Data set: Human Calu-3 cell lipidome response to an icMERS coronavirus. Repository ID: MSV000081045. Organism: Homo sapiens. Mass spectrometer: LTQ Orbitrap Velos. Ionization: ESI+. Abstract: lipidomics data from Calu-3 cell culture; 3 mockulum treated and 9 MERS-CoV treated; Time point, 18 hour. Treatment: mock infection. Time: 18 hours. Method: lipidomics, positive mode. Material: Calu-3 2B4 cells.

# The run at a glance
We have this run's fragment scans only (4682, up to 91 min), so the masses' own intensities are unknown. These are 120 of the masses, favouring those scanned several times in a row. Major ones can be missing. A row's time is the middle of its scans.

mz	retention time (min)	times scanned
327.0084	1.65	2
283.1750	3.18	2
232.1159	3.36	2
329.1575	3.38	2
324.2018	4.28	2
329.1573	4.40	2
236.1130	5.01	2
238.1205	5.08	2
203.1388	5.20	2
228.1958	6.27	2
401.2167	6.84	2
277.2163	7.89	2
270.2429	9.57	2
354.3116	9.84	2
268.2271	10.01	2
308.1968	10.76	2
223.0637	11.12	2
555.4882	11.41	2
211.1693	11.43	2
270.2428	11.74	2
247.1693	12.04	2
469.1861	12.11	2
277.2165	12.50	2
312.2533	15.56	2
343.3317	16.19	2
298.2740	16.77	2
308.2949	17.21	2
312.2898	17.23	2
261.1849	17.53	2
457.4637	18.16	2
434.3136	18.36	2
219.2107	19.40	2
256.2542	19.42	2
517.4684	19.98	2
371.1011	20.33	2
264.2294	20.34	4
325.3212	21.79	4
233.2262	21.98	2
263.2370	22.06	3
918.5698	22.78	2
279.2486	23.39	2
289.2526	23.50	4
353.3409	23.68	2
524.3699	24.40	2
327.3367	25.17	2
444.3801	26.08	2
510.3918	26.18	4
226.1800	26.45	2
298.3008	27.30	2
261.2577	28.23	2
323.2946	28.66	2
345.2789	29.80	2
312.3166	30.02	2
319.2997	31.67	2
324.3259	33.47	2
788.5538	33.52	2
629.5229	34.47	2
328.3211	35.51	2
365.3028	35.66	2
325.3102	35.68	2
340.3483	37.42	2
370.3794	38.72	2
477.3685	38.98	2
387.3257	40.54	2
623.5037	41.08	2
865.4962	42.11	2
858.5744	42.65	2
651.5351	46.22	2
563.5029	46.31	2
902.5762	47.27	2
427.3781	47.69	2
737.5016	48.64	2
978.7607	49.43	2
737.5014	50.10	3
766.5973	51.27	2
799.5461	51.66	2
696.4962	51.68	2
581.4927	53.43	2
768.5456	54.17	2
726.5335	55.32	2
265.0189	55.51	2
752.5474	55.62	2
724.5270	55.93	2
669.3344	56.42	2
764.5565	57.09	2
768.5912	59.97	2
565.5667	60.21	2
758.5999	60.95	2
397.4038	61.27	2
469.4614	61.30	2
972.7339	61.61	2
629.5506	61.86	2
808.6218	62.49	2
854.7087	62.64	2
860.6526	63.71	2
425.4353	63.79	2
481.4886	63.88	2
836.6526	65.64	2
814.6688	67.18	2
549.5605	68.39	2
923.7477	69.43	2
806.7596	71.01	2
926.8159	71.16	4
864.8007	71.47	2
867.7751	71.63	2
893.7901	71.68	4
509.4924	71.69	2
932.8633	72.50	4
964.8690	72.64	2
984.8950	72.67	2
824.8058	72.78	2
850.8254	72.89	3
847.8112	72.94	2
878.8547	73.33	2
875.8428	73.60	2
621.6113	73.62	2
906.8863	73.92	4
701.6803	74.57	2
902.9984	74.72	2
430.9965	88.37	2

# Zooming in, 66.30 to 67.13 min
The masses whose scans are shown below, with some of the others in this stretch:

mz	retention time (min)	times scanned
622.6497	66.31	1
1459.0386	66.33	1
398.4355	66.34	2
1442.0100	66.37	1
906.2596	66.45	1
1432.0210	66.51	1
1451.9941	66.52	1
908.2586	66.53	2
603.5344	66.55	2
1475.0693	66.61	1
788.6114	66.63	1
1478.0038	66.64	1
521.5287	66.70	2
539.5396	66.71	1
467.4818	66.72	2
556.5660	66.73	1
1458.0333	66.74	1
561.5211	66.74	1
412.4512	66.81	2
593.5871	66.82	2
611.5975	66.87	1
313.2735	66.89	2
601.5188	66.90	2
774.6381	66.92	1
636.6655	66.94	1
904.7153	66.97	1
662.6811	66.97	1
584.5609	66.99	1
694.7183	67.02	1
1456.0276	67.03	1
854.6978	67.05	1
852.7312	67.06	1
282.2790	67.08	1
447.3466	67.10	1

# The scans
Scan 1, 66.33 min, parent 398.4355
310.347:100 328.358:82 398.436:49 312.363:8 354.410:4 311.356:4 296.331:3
Composition C26H56NO+; not identified further.
Peaks:
- 398.436: C26H56NO+ precursor
- 328.358: C21H46NO+
- 312.363: C21H46N+
- 310.347: C21H44N+

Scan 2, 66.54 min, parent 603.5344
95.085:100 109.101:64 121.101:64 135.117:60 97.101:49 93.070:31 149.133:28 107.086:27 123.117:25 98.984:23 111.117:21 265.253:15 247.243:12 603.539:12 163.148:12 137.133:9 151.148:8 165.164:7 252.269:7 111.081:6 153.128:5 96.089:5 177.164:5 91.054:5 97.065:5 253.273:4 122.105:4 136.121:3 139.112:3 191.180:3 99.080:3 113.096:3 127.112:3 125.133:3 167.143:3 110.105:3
Ion C39H71O4+, likely [M+H-H2O]+ of C39H72O5; structure open. Likely class: Glycerolipids.
Peaks:
- 603.539: C39H71O4+ precursor
- 265.253: C18H33O+
- 247.243: C18H31+
- 177.164: C13H21+
- 165.164: C12H21+
- 163.148: C12H19+
- 153.128: C10H17O+
- 151.148: C11H19+
- 149.133: C11H17+
- 137.133: C10H17+
- 135.117: C10H15+
- 123.117: C9H15+
- 121.101: C9H13+
- 111.117: C8H15+
- 111.081: C7H11O+
- 109.101: C8H13+
- 107.086: C8H11+
- 97.101: C7H13+
- 97.065: C6H9O+
- 95.085: C7H11+
- 93.070: C7H9+
- 91.054: C7H7+

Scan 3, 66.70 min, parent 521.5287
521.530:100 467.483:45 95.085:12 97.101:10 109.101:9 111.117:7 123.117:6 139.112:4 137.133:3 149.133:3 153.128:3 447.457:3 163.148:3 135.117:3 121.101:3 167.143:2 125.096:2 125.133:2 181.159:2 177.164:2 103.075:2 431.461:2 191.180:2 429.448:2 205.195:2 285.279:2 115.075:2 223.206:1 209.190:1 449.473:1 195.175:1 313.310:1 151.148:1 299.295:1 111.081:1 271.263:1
Ion formula probably C35H69O2+. Another ion of the same compound would help confirm this.
Peaks:
- 521.530: C35H69O2+ precursor
- 467.483: C31H63O2+
- 447.457: C31H59O+
- 181.159: C12H21O+
- 177.164: C13H21+
- 167.143: C11H19O+
- 163.148: C12H19+
- 153.128: C10H17O+
- 149.133: C11H17+
- 139.112: C9H15O+
- 137.133: C10H17+
- 135.117: C10H15+
- 125.133: C9H17+
- 125.096: C8H13O+
- 123.117: C9H15+
- 121.101: C9H13+
- 111.117: C8H15+
- 109.101: C8H13+
- 103.075: C5H11O2+
- 97.101: C7H13+
- 95.085: C7H11+

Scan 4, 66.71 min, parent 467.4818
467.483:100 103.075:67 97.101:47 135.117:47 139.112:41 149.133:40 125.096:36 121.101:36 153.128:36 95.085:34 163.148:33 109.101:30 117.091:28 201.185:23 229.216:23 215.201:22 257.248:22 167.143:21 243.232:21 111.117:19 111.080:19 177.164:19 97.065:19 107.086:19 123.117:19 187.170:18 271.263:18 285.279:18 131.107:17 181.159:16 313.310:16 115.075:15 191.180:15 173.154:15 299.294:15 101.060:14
Ion formula probably C31H63O2+.
Peaks:
- 467.483: C31H63O2+ precursor
- 313.310: C20H41O2+
- 299.294: C19H39O2+
- 285.279: C18H37O2+
- 271.263: C17H35O2+
- 257.248: C16H33O2+
- 243.232: C15H31O2+
- 229.216: C14H29O2+
- 215.201: C13H27O2+
- 201.185: C12H25O2+
- 191.180: C14H23+
- 187.170: C11H23O2+
- 181.159: C12H21O+
- 177.164: C13H21+
- 173.154: C10H21O2+
- 167.143: C11H19O+
- 163.148: C12H19+
- 153.128: C10H17O+
- 149.133: C11H17+
- 139.112: C9H15O+
- 135.117: C10H15+
- 131.107: C7H15O2+
- 125.096: C8H13O+
- 123.117: C9H15+
- 121.101: C9H13+
- 117.091: C6H13O2+
- 115.075: C6H11O2+
- 111.117: C8H15+
- 111.080: C7H11O+
- 109.101: C8H13+
- 107.086: C8H11+
- 103.075: C5H11O2+
- 101.060: C5H9O2+
- 97.101: C7H13+
- 97.065: C6H9O+
- 95.085: C7H11+

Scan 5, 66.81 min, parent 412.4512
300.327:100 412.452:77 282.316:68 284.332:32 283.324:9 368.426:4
Ion C27H58NO+, likely [M]+ of C27H58NO; structure open. Likely class: Organonitrogen compounds.
Peaks:
- 412.452: C27H58NO+ precursor
- 368.426: C25H54N+
- 300.327: C19H42NO+
- 284.332: C19H42N+
- 282.316: C19H40N+

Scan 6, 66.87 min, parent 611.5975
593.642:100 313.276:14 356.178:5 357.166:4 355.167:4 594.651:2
Composition C39H79O4+; not identified further. A better scan would help confirm this. Some main peaks are unassigned, so the spectrum may be mixed.

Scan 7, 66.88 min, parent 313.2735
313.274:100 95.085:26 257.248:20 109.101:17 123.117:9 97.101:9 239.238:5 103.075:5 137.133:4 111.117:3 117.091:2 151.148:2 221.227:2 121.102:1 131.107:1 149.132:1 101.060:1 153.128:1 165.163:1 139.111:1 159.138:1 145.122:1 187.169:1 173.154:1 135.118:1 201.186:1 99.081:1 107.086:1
Composition C19H37O3+; not identified further. Likely class: Glycerolipids.
Peaks:
- 313.274: C19H37O3+ precursor
- 257.248: C16H33O2+
- 239.238: C16H31O+
- 221.227: C16H29+
- 151.148: C11H19+
- 149.132: C11H17+
- 137.133: C10H17+
- 131.107: C7H15O2+
- 123.117: C9H15+
- 121.102: C9H13+
- 117.091: C6H13O2+
- 111.117: C8H15+
- 109.101: C8H13+
- 103.075: C5H11O2+
- 101.060: C5H9O2+
- 97.101: C7H13+
- 95.085: C7H11+

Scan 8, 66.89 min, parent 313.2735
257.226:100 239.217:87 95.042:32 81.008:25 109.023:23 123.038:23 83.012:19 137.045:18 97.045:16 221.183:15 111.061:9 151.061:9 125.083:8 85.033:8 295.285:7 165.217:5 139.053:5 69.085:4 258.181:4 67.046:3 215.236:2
Ion formula probably C19H37O3+.

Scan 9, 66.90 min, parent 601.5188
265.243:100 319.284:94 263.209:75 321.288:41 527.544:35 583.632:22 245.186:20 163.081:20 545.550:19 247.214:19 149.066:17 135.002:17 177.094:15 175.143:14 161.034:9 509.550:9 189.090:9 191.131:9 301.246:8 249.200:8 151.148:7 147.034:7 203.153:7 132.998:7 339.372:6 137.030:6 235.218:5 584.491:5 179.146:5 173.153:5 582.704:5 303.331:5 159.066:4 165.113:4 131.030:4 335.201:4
Ion formula probably C39H69O4+. A better scan would help confirm this.

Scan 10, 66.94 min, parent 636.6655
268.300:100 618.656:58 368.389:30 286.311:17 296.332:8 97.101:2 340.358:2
[M+H]+ of C42H85NO2; a weak lead is N-[(2S,3R)-3-hydroxyoctadecan-2-yl]tetracosanamide, CCCCCCCCCCCCCCCCCCCCCCCC(=O)NC(C)C(O)CCCCCCCCCCCCCCC or something close to it.
Peaks:
- 618.656: C42H84NO+
- 368.389: C24H50NO+
- 296.332: C20H42N+
- 286.311: C18H40NO+
- 268.300: C18H38N+

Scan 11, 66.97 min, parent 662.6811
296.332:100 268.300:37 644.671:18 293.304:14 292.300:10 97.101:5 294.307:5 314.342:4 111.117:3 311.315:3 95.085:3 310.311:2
Composition C44H88NO2+; not identified further.
Peaks:
- 644.671: C44H86NO+
- 314.342: C20H44NO+
- 296.332: C20H42N+
- 292.300: C20H38N+
- 268.300: C18H38N+
- 97.101: C7H13+

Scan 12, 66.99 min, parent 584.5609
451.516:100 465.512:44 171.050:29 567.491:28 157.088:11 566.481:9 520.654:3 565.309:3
Ion formula probably C36H74NO4+. A better scan would help confirm this. Some main peaks are unassigned, so the spectrum may be mixed.

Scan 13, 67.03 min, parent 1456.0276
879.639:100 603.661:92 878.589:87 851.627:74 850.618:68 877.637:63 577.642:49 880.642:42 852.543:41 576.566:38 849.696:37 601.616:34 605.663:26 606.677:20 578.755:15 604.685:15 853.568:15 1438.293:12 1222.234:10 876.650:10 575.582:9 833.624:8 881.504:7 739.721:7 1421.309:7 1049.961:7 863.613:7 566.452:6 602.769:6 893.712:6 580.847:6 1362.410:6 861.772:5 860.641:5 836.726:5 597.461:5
Ion formula probably C81H149O17P2+. Another ion of the same compound would help confirm this. Some main peaks are unassigned, so the spectrum may be mixed.

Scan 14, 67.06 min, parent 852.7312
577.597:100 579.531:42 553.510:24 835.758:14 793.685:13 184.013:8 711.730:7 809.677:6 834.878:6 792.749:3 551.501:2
Ion formula probably C51H98NO8+. A better scan would help confirm this.

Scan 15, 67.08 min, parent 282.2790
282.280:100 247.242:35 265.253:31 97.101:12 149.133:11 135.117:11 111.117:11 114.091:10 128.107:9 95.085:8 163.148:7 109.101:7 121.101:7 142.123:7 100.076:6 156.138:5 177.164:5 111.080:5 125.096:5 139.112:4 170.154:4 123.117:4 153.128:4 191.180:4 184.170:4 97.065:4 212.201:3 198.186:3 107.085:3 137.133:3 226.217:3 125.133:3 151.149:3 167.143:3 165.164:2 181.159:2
Lipid FA 18:1 amide (C18H35NO, [M+H]+), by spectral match.
Peaks:
- 282.280: C18H36NO+ precursor
- 265.253: C18H33O+
- 247.242: C18H31+
- 226.217: C14H28NO+
- 212.201: C13H26NO+
- 198.186: C12H24NO+
- 184.170: C11H22NO+
- 181.159: C12H21O+
- 170.154: C10H20NO+
- 167.143: C11H19O+
- 165.164: C12H21+
- 156.138: C9H18NO+
- 153.128: C10H17O+
- 151.149: C11H19+
- 149.133: C11H17+
- 142.123: C8H16NO+
- 139.112: C9H15O+
- 137.133: C10H17+
- 135.117: C10H15+
- 128.107: C7H14NO+
- 125.133: C9H17+
- 125.096: C8H13O+
- 123.117: C9H15+
- 121.101: C9H13+
- 114.091: C6H12NO+
- 111.117: C8H15+
- 111.080: C7H11O+
- 109.101: C8H13+
- 107.085: C8H11+
- 100.076: C5H10NO+
- 97.101: C7H13+
- 97.065: C6H9O+
- 95.085: C7H11+

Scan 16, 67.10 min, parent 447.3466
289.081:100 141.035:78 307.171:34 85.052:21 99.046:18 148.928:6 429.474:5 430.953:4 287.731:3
Ion formula probably C28H47O4+. A better scan would help confirm this. Some main peaks are unassigned, so the spectrum may be mixed.

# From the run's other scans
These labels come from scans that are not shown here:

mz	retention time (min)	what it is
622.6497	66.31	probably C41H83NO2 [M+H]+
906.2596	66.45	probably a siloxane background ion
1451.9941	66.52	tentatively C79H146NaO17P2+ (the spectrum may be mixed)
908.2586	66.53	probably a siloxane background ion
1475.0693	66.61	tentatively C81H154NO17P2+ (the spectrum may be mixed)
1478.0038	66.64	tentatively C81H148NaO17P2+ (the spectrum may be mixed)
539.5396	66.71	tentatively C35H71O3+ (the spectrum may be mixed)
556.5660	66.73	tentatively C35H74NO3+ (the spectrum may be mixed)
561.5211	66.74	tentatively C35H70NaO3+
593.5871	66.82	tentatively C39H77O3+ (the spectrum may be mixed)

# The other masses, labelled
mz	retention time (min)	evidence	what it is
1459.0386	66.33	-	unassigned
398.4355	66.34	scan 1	C26H56NO+
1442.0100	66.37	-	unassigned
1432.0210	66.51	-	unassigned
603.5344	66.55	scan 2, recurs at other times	probably C39H72O5 [M+H-H2O]+ (perhaps background, or a peak's tail)
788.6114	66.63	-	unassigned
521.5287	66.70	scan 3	tentatively C35H69O2+
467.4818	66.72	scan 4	tentatively C31H63O2+
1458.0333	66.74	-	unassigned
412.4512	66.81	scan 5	probably C27H58NO [M]+
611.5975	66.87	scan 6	probably C39H79O4+ (the spectrum may be mixed)
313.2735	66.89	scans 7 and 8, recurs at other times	C19H37O3+ (perhaps background, or a peak's tail)
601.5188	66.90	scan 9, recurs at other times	tentatively C39H69O4+ (perhaps background, or a peak's tail)
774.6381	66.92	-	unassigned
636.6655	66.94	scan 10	tentatively N-[(2S,3R)-3-hydroxyoctadecan-2-yl]tetracosanamide or an isomer, C42H85NO2 [M+H]+
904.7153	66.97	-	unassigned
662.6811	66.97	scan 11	C44H88NO2+
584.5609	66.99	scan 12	tentatively C36H74NO4+ (the spectrum may be mixed)
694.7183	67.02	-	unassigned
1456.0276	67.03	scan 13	tentatively C81H149O17P2+ (the spectrum may be mixed)
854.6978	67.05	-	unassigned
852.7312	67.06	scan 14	tentatively C51H98NO8+
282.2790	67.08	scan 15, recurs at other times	putatively FA 18:1 amide, C18H35NO [M+H]+, usually a lab contaminant (perhaps background, or a peak's tail)
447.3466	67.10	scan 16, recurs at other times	tentatively C28H47O4+ (the spectrum may be mixed) (perhaps background, or a peak's tail)